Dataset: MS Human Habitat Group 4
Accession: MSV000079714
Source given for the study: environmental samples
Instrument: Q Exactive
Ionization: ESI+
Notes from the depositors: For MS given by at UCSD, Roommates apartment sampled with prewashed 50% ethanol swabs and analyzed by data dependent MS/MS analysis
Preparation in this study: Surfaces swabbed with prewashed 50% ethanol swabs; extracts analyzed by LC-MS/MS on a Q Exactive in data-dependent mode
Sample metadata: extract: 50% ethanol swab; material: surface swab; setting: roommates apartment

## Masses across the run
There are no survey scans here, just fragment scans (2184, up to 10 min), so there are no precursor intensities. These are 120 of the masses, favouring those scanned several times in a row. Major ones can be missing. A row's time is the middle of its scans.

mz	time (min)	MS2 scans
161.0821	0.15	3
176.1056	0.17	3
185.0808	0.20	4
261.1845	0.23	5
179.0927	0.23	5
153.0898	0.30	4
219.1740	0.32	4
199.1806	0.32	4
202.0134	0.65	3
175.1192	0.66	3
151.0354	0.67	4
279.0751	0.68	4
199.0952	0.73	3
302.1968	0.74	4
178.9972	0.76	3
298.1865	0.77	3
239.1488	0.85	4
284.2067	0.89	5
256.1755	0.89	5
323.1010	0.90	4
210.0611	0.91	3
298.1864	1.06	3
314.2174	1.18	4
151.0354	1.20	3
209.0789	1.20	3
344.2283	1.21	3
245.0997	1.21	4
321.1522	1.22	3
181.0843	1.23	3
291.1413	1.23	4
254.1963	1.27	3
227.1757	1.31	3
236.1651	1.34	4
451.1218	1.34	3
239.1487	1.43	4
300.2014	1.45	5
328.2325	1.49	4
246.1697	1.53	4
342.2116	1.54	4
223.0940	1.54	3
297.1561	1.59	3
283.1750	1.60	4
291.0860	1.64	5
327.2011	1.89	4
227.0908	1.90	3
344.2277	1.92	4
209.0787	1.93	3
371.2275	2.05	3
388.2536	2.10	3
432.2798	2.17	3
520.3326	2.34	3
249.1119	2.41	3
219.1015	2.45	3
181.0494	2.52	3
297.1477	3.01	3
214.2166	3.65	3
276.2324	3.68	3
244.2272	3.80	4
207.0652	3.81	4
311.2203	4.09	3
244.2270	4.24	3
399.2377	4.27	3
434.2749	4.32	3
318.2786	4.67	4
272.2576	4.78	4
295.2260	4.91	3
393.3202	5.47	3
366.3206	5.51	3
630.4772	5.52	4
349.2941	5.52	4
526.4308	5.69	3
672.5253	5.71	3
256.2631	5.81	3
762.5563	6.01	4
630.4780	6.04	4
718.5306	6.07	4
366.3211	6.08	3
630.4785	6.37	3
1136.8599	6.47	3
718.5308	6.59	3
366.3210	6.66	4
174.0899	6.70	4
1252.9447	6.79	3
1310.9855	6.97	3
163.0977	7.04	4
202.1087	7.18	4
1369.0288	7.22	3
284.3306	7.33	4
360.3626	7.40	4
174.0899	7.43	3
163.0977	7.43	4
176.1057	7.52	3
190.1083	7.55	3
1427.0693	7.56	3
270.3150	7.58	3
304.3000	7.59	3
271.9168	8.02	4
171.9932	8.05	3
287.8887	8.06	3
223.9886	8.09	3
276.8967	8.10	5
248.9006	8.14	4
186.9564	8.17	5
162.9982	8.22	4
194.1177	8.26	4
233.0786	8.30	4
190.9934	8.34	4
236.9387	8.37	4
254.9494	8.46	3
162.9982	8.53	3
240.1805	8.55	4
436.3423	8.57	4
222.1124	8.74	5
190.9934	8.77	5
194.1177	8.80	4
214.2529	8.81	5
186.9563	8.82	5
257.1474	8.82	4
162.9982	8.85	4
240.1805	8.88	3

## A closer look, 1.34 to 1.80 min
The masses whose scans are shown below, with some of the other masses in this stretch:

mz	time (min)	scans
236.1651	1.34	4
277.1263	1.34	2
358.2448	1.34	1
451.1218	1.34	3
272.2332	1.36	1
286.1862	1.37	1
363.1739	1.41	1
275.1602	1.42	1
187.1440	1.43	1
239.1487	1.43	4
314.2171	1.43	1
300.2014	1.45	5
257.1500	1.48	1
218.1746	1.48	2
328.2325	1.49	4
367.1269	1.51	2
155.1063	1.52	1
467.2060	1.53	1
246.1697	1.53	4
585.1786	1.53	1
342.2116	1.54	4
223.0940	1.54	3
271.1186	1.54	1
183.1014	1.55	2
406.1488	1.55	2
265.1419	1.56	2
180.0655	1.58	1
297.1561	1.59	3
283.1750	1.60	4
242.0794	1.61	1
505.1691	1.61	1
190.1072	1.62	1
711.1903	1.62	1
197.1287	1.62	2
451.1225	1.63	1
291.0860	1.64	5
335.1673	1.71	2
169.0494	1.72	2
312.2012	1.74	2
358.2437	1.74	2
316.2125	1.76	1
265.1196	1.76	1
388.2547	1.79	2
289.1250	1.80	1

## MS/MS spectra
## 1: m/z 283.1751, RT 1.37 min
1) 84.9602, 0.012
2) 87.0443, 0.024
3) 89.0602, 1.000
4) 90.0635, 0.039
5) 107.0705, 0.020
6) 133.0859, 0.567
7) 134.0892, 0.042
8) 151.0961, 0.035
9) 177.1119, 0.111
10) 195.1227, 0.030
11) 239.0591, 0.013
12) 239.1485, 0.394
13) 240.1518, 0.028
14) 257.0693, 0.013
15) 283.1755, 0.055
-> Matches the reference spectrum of Hexaethylene glycol. Formula C12H26O7, ion [M+H]+, structure OCCOCCOCCOCCOCCOCCO.
Peak assignments:
- 283.1755: C12H27O7+ (precursor)
- 239.1485: C10H23O6+ loss of C2H4O
- 195.1227: C8H19O5+ loss of C4H8O2
- 177.1119: C8H17O4+
- 151.0961: C6H15O4+
- 89.0602: C4H9O2+
- 87.0443: C4H7O2+

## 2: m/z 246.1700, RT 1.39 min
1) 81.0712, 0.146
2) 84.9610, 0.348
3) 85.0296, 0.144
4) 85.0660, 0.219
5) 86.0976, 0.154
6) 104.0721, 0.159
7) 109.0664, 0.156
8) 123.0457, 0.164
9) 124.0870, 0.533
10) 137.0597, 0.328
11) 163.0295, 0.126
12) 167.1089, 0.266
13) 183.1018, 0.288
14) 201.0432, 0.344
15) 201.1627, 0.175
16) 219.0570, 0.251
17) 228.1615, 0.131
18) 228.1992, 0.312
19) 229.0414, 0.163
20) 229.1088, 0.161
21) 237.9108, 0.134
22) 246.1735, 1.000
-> No confident match or formula.

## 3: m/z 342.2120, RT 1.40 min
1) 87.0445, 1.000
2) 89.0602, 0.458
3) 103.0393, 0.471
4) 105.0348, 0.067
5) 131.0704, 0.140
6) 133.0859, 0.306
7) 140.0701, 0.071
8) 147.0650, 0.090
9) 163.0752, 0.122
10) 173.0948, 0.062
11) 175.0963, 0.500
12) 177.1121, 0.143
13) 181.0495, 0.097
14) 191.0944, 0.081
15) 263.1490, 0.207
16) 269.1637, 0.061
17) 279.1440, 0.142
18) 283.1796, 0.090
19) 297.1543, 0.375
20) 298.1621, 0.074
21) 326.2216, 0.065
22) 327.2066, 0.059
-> Likely formula C14H28O8 ([M+NH4]+, ion C14H32NO8+).
Peak assignments:
- 297.1543: C12H25O8+ loss of C2H7N
- 279.1440: C12H23O7+
- 263.1490: C12H23O6+
- 181.0495: C9H9O4+
- 177.1121: C8H17O4+
- 175.0963: C8H15O4+
- 163.0752: C10H11O2+
- 147.0650: C6H11O4+
- 131.0704: C6H11O3+
- 103.0393: C4H7O3+
- 89.0602: C4H9O2+
- 87.0445: C4H7O2+

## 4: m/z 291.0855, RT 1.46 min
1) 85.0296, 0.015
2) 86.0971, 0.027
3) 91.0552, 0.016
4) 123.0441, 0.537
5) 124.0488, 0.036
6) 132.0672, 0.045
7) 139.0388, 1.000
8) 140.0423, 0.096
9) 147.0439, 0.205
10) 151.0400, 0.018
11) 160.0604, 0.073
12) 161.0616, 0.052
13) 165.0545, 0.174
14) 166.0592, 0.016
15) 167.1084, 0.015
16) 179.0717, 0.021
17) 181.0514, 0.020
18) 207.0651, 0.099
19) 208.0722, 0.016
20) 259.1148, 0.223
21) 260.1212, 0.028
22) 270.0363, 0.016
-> Neutral formula C15H14O6 ([M+H]+); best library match epicatechin, SMILES Oc1cc(O)c2c(c1)OC(c1ccc(O)c(O)c1)C(O)C2. Could also be 3`,4,4`,5,7-Pentahydroxyflavan (Oc1cc(O)c2c(c1)OC(c1ccc(O)c(O)c1)CC2O).
Peak assignments:
- 207.0651: C11H11O4+ loss of C4H4O2
- 165.0545: C9H9O3+
- 147.0439: C9H7O2+
- 139.0388: C7H7O3+
- 123.0441: C7H7O2+

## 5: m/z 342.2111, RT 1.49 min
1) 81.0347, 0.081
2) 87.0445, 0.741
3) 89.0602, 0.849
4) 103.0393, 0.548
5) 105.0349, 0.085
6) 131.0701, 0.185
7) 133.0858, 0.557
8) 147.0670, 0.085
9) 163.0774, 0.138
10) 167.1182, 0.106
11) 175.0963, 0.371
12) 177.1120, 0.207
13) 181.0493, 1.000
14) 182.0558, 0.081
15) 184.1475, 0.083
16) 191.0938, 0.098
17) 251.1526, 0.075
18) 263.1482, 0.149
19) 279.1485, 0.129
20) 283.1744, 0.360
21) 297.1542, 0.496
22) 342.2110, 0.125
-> Tentative composition C14H32NO8+.
Peak assignments:
- 342.2110: C14H32NO8+ (precursor)
- 297.1542: C12H25O8+ loss of C2H7N
- 283.1744: C12H27O7+ loss of C2H5NO
- 263.1482: C12H23O6+
- 181.0493: C9H9O4+
- 177.1120: C8H17O4+
- 175.0963: C8H15O4+
- 131.0701: C6H11O3+
- 103.0393: C4H7O3+
- 89.0602: C4H9O2+
- 87.0445: C4H7O2+

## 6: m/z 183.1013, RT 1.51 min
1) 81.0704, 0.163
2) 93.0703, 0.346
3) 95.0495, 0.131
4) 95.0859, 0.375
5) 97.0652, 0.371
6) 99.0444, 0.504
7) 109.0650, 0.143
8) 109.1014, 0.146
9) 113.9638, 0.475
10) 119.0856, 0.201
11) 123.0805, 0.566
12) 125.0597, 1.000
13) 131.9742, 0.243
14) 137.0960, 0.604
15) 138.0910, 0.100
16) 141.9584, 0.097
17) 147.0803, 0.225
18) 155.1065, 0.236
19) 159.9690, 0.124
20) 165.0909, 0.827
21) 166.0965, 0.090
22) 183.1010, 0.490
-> Composition C10H15O3+; not identified further.
Peak assignments:
- 183.1010: C10H15O3+ (precursor)
- 165.0909: C10H13O2+ loss of H2O
- 155.1065: C9H15O2+ loss of CO
- 147.0803: C10H11O+ loss of 2 H2O
- 137.0960: C9H13O+ loss of CH2O2
- 125.0597: C7H9O2+ loss of C3H6O
- 123.0805: C8H11O+ loss of C2H4O2
- 119.0856: C9H11+ loss of CH2O2 + H2O
- 109.1014: C8H13+ loss of C2H2O3
- 109.0650: C7H9O+ loss of C3H6O2
- 99.0444: C5H7O2+ loss of C5H8O
- 97.0652: C6H9O+ loss of C4H6O2
- 95.0859: C7H11+ loss of C3H4O3
- 95.0495: C6H7O+ loss of C4H8O2
- 93.0703: C7H9+ loss of C3H6O3
- 81.0704: C6H9+

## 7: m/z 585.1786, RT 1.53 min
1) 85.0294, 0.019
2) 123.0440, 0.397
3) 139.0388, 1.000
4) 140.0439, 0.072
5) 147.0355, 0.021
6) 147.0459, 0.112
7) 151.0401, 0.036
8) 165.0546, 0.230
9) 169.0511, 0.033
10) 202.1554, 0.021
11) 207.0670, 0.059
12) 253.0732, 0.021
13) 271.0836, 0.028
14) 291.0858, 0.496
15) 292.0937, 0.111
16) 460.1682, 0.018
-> Composition C26H33O15+; not identified further. Likely class: Flavonoids.
Peak assignments:
- 292.0937: C15H16O6+•
- 291.0858: C15H15O6+
- 165.0546: C9H9O3+
- 139.0388: C7H7O3+
- 123.0440: C7H7O2+

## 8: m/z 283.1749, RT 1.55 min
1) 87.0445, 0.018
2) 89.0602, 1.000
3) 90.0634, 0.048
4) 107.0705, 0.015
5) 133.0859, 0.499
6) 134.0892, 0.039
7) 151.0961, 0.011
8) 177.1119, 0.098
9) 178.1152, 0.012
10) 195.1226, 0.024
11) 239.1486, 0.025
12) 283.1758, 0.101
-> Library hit: Hexaethylene glycol; C12H26O7; [M+H]+; OCCOCCOCCOCCOCCOCCO.
Peak assignments:
- 283.1758: C12H27O7+ (precursor)
- 239.1486: C10H23O6+ loss of C2H4O
- 195.1226: C8H19O5+ loss of C4H8O2
- 177.1119: C8H17O4+
- 151.0961: C6H15O4+
- 89.0602: C4H9O2+
- 87.0445: C4H7O2+

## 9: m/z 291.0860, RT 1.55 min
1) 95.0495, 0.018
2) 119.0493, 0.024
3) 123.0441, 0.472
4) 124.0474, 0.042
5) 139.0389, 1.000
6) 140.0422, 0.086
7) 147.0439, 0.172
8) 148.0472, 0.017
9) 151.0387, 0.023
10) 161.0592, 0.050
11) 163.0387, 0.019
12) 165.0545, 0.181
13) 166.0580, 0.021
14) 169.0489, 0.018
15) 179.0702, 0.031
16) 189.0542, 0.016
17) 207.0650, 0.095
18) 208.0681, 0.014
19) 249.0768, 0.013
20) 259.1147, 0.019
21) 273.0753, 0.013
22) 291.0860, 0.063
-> Neutral formula C15H14O6 ([M+H]+); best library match epicatechin, SMILES Oc1cc(O)c2c(c1)OC(c1ccc(O)c(O)c1)C(O)C2. The isomer 3`,4,4`,5,7-Pentahydroxyflavan (Oc1cc(O)c2c(c1)OC(c1ccc(O)c(O)c1)CC2O) fits about as well.
Peak assignments:
- 291.0860: C15H15O6+ (precursor)
- 207.0650: C11H11O4+ loss of C4H4O2
- 189.0542: C11H9O3+
- 179.0702: C10H11O3+
- 169.0489: C8H9O4+
- 165.0545: C9H9O3+
- 163.0387: C9H7O3+
- 161.0592: C10H9O2+
- 151.0387: C8H7O3+
- 147.0439: C9H7O2+
- 139.0389: C7H7O3+
- 123.0441: C7H7O2+
- 119.0493: C8H7O+
- 95.0495: C6H7O+

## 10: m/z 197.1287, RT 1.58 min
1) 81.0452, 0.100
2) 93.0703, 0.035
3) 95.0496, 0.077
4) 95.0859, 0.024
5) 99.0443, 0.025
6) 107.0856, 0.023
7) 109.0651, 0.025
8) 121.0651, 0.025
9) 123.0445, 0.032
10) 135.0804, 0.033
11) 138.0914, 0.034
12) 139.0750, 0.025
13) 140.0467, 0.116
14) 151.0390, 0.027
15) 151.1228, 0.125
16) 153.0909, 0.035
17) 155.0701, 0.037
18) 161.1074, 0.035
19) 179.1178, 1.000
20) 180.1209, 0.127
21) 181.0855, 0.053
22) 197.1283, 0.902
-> Composition C10H17N2O2+; not identified further.
Peak assignments:
- 197.1283: C10H17N2O2+ (precursor)
- 179.1178: C10H15N2O+ loss of H2O
- 151.1228: C9H15N2+ loss of CH2O2
- 95.0496: C6H7O+
- 81.0452: C4H5N2+

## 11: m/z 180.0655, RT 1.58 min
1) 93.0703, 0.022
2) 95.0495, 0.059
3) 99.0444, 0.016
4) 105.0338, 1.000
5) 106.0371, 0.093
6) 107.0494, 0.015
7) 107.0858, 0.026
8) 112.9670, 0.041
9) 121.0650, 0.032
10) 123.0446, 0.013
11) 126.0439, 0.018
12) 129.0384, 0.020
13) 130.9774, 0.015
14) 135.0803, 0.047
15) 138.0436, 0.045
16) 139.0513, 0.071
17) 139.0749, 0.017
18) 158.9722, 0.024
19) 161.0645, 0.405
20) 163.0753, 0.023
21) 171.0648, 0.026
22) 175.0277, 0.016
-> Composition C9H10NO3+; not identified further.
Peak assignments:
- 105.0338: C7H5O+ loss of C2H5NO2
- 95.0495: C6H7O+ loss of C3H3NO2

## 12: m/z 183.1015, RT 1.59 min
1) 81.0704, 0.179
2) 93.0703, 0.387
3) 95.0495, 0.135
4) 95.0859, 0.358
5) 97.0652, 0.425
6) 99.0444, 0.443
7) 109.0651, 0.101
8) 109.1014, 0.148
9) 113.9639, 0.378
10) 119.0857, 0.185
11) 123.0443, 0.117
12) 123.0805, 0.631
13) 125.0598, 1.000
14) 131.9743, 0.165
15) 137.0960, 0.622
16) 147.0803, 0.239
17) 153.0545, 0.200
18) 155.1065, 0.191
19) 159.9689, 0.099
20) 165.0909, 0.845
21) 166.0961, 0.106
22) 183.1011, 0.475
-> Composition C10H15O3+; not identified further.
Peak assignments:
- 183.1011: C10H15O3+ (precursor)
- 165.0909: C10H13O2+ loss of H2O
- 155.1065: C9H15O2+ loss of CO
- 153.0545: C8H9O3+ loss of C2H6
- 147.0803: C10H11O+ loss of 2 H2O
- 137.0960: C9H13O+ loss of CH2O2
- 125.0598: C7H9O2+ loss of C3H6O
- 123.0805: C8H11O+ loss of C2H4O2
- 123.0443: C7H7O2+ loss of C3H8O
- 119.0857: C9H11+ loss of CH2O2 + H2O
- 109.1014: C8H13+ loss of C2H2O3
- 109.0651: C7H9O+ loss of C3H6O2
- 99.0444: C5H7O2+ loss of C5H8O
- 97.0652: C6H9O+ loss of C4H6O2
- 95.0859: C7H11+ loss of C3H4O3
- 95.0495: C6H7O+ loss of C4H8O2
- 93.0703: C7H9+ loss of C3H6O3
- 81.0704: C6H9+

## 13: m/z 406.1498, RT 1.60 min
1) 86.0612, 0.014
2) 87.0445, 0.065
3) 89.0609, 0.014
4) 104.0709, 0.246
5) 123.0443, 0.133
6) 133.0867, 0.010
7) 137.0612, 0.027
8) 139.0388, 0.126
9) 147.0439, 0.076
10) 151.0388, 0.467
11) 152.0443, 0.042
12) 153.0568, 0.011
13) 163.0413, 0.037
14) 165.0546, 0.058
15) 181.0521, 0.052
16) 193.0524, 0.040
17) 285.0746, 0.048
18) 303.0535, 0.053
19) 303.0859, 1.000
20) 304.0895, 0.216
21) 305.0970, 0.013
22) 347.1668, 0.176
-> Likely formula C20H23NO8 ([M+H]+, ion C20H24NO8+).
Peak assignments:
- 303.0859: C16H15O6+
- 285.0746: C16H13O5+
- 165.0546: C9H9O3+
- 151.0388: C8H7O3+
- 147.0439: C9H7O2+
- 139.0388: C7H7O3+
- 123.0443: C7H7O2+
- 104.0709: C4H10NO2+
- 87.0445: C4H7O2+
Ranked candidates for C20H23NO8 [M+H]+:
- O=C(O)CCCNCc1c(O)cc(O)c2c1OC(c1ccc(O)c(O)c1)C(O)C2 (in silico) (20%)
- not listed (80%)

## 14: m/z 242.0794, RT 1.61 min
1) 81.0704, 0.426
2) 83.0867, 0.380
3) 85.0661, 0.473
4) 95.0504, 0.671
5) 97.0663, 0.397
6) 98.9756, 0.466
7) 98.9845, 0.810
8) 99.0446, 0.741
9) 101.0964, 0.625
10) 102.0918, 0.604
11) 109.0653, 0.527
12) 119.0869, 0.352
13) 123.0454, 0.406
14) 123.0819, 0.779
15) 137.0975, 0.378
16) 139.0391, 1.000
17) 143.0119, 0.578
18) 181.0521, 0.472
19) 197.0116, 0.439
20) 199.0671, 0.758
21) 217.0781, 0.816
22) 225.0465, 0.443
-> Small ions: 139.0391 C7H7O3+, 109.0653 C7H9O+, 102.0918 C5H12NO+, 101.0964 C6H13O+, 99.0446 C5H7O2+, 81.0704 C6H9+.

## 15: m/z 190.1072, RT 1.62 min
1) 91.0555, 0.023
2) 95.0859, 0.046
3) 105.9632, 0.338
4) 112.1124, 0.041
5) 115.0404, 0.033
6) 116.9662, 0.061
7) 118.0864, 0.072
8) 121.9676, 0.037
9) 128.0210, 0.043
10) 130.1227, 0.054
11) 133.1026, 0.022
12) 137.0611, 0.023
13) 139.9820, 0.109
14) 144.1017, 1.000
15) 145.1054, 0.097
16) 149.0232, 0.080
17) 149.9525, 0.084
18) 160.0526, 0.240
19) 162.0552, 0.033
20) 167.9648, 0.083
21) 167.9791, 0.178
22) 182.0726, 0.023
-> Composition C8H16NO4+; not identified further. Likely class: Carboxylic acids and derivatives.
Peak assignments:
- 144.1017: C7H14NO2+ loss of CH2O2
- 118.0864: C5H12NO2+ loss of C3H4O2
- 112.1124: C7H14N+ loss of CH2O4
- 95.0859: C7H11+ loss of CH5NO4

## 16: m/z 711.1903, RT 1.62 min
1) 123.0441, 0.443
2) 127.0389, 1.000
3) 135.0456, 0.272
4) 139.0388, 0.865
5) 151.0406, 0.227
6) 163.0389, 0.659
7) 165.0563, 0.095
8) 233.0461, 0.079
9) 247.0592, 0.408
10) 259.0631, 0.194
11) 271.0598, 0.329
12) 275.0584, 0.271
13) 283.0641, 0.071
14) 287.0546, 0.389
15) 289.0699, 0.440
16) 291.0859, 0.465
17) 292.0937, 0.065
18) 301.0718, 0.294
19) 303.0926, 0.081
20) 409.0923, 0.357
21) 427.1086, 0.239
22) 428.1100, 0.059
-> Likely formula C35H34O16 ([M+H]+, ion C35H35O16+). Likely class: Flavonoids.
Peak assignments:
- 427.1086: C15H23O14+
- 409.0923: C22H17O8+
- 303.0926: C9H19O11+
- 301.0718: C16H13O6+
- 291.0859: C15H15O6+
- 289.0699: C15H13O6+
- 287.0546: C15H11O6+
- 271.0598: C15H11O5+
- 247.0592: C13H11O5+
- 163.0389: C9H7O3+
- 139.0388: C7H7O3+
- 127.0389: C6H7O3+
- 123.0441: C7H7O2+
Ranked candidates for C35H34O16 [M+H]+:
- Oc1cc(O)c2c(c1)OC(c1ccc(O)c(O)c1)C(OC1OCC(O)C(O)C1O)C2c1c(O)cc(O)c2c1OC(c1ccc(O)c(O)c1)C(O)C2 (in silico) (16%)
- Oc1cc(O)c2c(c1)OC(c1ccc(O)c(O)c1)C(O)C2c1c(OC2OCC(O)C(O)C2O)cc(O)c2c1OC(c1ccc(O)c(O)c1)C(O)C2 (6%)
- not listed (78%)

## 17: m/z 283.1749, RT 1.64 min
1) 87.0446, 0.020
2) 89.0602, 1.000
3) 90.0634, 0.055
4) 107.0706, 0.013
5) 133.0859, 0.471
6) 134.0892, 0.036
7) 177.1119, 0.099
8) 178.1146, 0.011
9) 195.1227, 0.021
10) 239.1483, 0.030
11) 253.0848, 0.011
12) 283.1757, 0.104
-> Hexaethylene glycol, C12H26O7, [M+H]+, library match (level 2). SMILES OCCOCCOCCOCCOCCOCCO.
Peak assignments:
- 283.1757: C12H27O7+ (precursor)
- 239.1483: C10H23O6+ loss of C2H4O
- 195.1227: C8H19O5+ loss of C4H8O2
- 177.1119: C8H17O4+
- 89.0602: C4H9O2+
- 87.0446: C4H7O2+

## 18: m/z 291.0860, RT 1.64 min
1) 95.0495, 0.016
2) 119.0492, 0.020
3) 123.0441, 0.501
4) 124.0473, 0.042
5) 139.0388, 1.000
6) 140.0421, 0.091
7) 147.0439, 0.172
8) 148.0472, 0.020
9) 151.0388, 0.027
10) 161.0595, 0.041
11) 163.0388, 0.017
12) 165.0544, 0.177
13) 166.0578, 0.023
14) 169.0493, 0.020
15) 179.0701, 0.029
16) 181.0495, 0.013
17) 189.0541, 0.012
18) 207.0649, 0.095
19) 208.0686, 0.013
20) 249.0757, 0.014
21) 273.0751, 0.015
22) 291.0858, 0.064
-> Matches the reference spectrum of epicatechin. Formula C15H14O6, ion [M+H]+, structure C1(O)Cc2c(O)cc(O)cc2OC1c1ccc(O)c(O)c1. The spectrum does not separate it from 3`,4,4`,5,7-Pentahydroxyflavan (Oc1cc(O)c2c(c1)OC(c1ccc(O)c(O)c1)CC2O).
Peak assignments:
- 291.0858: C15H15O6+ (precursor)
- 249.0757: C13H13O5+ loss of C2H2O
- 207.0649: C11H11O4+ loss of C4H4O2
- 189.0541: C11H9O3+
- 181.0495: C9H9O4+
- 179.0701: C10H11O3+
- 169.0493: C8H9O4+
- 165.0544: C9H9O3+
- 163.0388: C9H7O3+
- 161.0595: C10H9O2+
- 151.0388: C8H7O3+
- 147.0439: C9H7O2+
- 139.0388: C7H7O3+
- 123.0441: C7H7O2+
- 119.0492: C8H7O+
- 95.0495: C6H7O+

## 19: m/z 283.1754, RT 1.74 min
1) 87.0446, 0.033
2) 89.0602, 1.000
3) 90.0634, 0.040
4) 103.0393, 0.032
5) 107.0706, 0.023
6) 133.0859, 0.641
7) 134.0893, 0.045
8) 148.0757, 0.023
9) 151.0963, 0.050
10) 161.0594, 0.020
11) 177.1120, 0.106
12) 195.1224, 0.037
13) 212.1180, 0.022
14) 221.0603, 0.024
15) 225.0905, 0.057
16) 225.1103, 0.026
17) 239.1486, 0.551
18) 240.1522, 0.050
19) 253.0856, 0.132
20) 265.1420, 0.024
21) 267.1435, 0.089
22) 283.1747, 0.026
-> Formula C12H26O7, ion [M+H]+. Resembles Hexaethylene glycol (OCCOCCOCCOCCOCCOCCO) but not peak for peak; possibly an isomer.
Peak assignments:
- 283.1747: C12H27O7+ (precursor)
- 239.1486: C10H23O6+ loss of C2H4O
- 195.1224: C8H19O5+ loss of C4H8O2
- 177.1120: C8H17O4+
- 151.0963: C6H15O4+
- 89.0602: C4H9O2+
- 87.0446: C4H7O2+

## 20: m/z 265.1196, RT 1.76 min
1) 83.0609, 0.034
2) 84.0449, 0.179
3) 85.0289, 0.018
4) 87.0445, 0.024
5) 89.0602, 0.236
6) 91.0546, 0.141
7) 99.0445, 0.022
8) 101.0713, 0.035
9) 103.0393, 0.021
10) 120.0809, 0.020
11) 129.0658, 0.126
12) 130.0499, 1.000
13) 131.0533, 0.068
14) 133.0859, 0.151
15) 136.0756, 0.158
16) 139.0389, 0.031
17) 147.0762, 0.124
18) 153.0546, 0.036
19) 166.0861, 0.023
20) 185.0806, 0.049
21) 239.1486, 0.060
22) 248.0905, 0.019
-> [M+H]+ of C13H16N2O4. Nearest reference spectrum Phenylacetylglutamine, NC(=O)CCC(NC(=O)Cc1ccccc1)C(=O)O; the fit is partial, so an isomer is as likely.
Peak assignments:
- 248.0905: C13H14NO4+ loss of NH3
- 147.0762: C5H11N2O3+
- 136.0756: C8H10NO+
- 130.0499: C5H8NO3+
- 129.0658: C5H9N2O2+
- 101.0713: C4H9N2O+
- 91.0546: C7H7+
- 84.0449: C4H6NO+
- 83.0609: C4H7N2+

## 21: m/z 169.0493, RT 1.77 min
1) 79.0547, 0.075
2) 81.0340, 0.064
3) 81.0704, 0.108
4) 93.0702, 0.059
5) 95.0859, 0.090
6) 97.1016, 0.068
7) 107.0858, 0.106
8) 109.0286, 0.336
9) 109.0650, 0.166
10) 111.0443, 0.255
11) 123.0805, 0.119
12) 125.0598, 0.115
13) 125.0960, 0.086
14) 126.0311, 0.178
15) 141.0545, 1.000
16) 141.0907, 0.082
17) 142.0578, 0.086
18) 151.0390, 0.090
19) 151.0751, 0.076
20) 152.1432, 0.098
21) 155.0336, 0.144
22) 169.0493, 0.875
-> Composition C8H9O4+; not identified further.
Peak assignments:
- 169.0493: C8H9O4+ (precursor)
- 155.0336: C7H7O4+ loss of CH2
- 151.0390: C8H7O3+ loss of H2O
- 141.0545: C7H9O3+ loss of CO
- 126.0311: C6H6O3+•
- 125.0598: C7H9O2+ loss of CO2
- 111.0443: C6H7O2+ loss of C2H2O2
- 109.0286: C6H5O2+ loss of C2H4O2
- 81.0704: C6H9+ loss of C2O4
- 81.0340: C5H5O+ loss of C3H4O3
- 79.0547: C6H7+ loss of C2H2O4

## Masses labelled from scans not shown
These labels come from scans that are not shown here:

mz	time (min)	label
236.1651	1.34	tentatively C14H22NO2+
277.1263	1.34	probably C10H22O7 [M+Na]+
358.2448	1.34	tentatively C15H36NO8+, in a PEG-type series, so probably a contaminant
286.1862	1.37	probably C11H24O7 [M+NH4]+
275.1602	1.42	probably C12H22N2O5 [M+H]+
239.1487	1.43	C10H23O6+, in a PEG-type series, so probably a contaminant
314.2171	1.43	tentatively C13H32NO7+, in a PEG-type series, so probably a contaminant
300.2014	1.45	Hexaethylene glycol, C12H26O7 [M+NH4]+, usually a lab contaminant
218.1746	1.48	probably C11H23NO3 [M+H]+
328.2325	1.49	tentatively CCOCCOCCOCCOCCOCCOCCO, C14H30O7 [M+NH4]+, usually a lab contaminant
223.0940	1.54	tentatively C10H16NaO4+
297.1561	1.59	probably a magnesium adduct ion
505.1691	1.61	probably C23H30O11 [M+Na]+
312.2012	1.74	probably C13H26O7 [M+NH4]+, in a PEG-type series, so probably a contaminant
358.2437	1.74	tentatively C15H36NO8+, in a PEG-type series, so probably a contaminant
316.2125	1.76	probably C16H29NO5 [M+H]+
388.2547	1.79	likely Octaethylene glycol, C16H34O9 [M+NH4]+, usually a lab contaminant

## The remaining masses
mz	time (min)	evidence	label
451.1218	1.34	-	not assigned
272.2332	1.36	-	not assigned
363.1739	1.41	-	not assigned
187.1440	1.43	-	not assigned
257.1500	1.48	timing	probably [M+H-H2O]+ of the molecule that gives 275.1602 (C12H22N2O5)
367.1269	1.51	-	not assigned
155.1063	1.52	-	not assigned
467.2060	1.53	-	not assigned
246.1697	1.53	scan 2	not assigned
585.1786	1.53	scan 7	C26H33O15+
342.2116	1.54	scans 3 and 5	probably C14H28O8 [M+NH4]+
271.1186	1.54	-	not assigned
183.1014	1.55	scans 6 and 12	C10H15O3+
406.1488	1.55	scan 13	probably C20H23NO8 [M+H]+
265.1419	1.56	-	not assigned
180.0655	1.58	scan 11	C9H10NO3+
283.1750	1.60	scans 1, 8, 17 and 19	putatively Hexaethylene glycol, C12H26O7 [M+H]+, usually a lab contaminant
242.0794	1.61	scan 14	not assigned
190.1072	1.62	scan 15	C8H16NO4+
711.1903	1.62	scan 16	probably C35H34O16 [M+H]+
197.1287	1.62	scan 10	C10H17N2O2+
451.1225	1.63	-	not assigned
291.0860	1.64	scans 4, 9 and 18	putatively epicatechin or an isomer, C15H14O6 [M+H]+
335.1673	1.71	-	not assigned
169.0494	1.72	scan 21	C8H9O4+
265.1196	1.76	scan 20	tentatively Phenylacetylglutamine or an isomer, C13H16N2O4 [M+H]+
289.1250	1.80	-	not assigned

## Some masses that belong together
- At 1.42 min, 2 masses probably come from one molecule, C12H22N2O5: 275.1602 [M+H]+ and 257.1500 [M+H-H2O]+.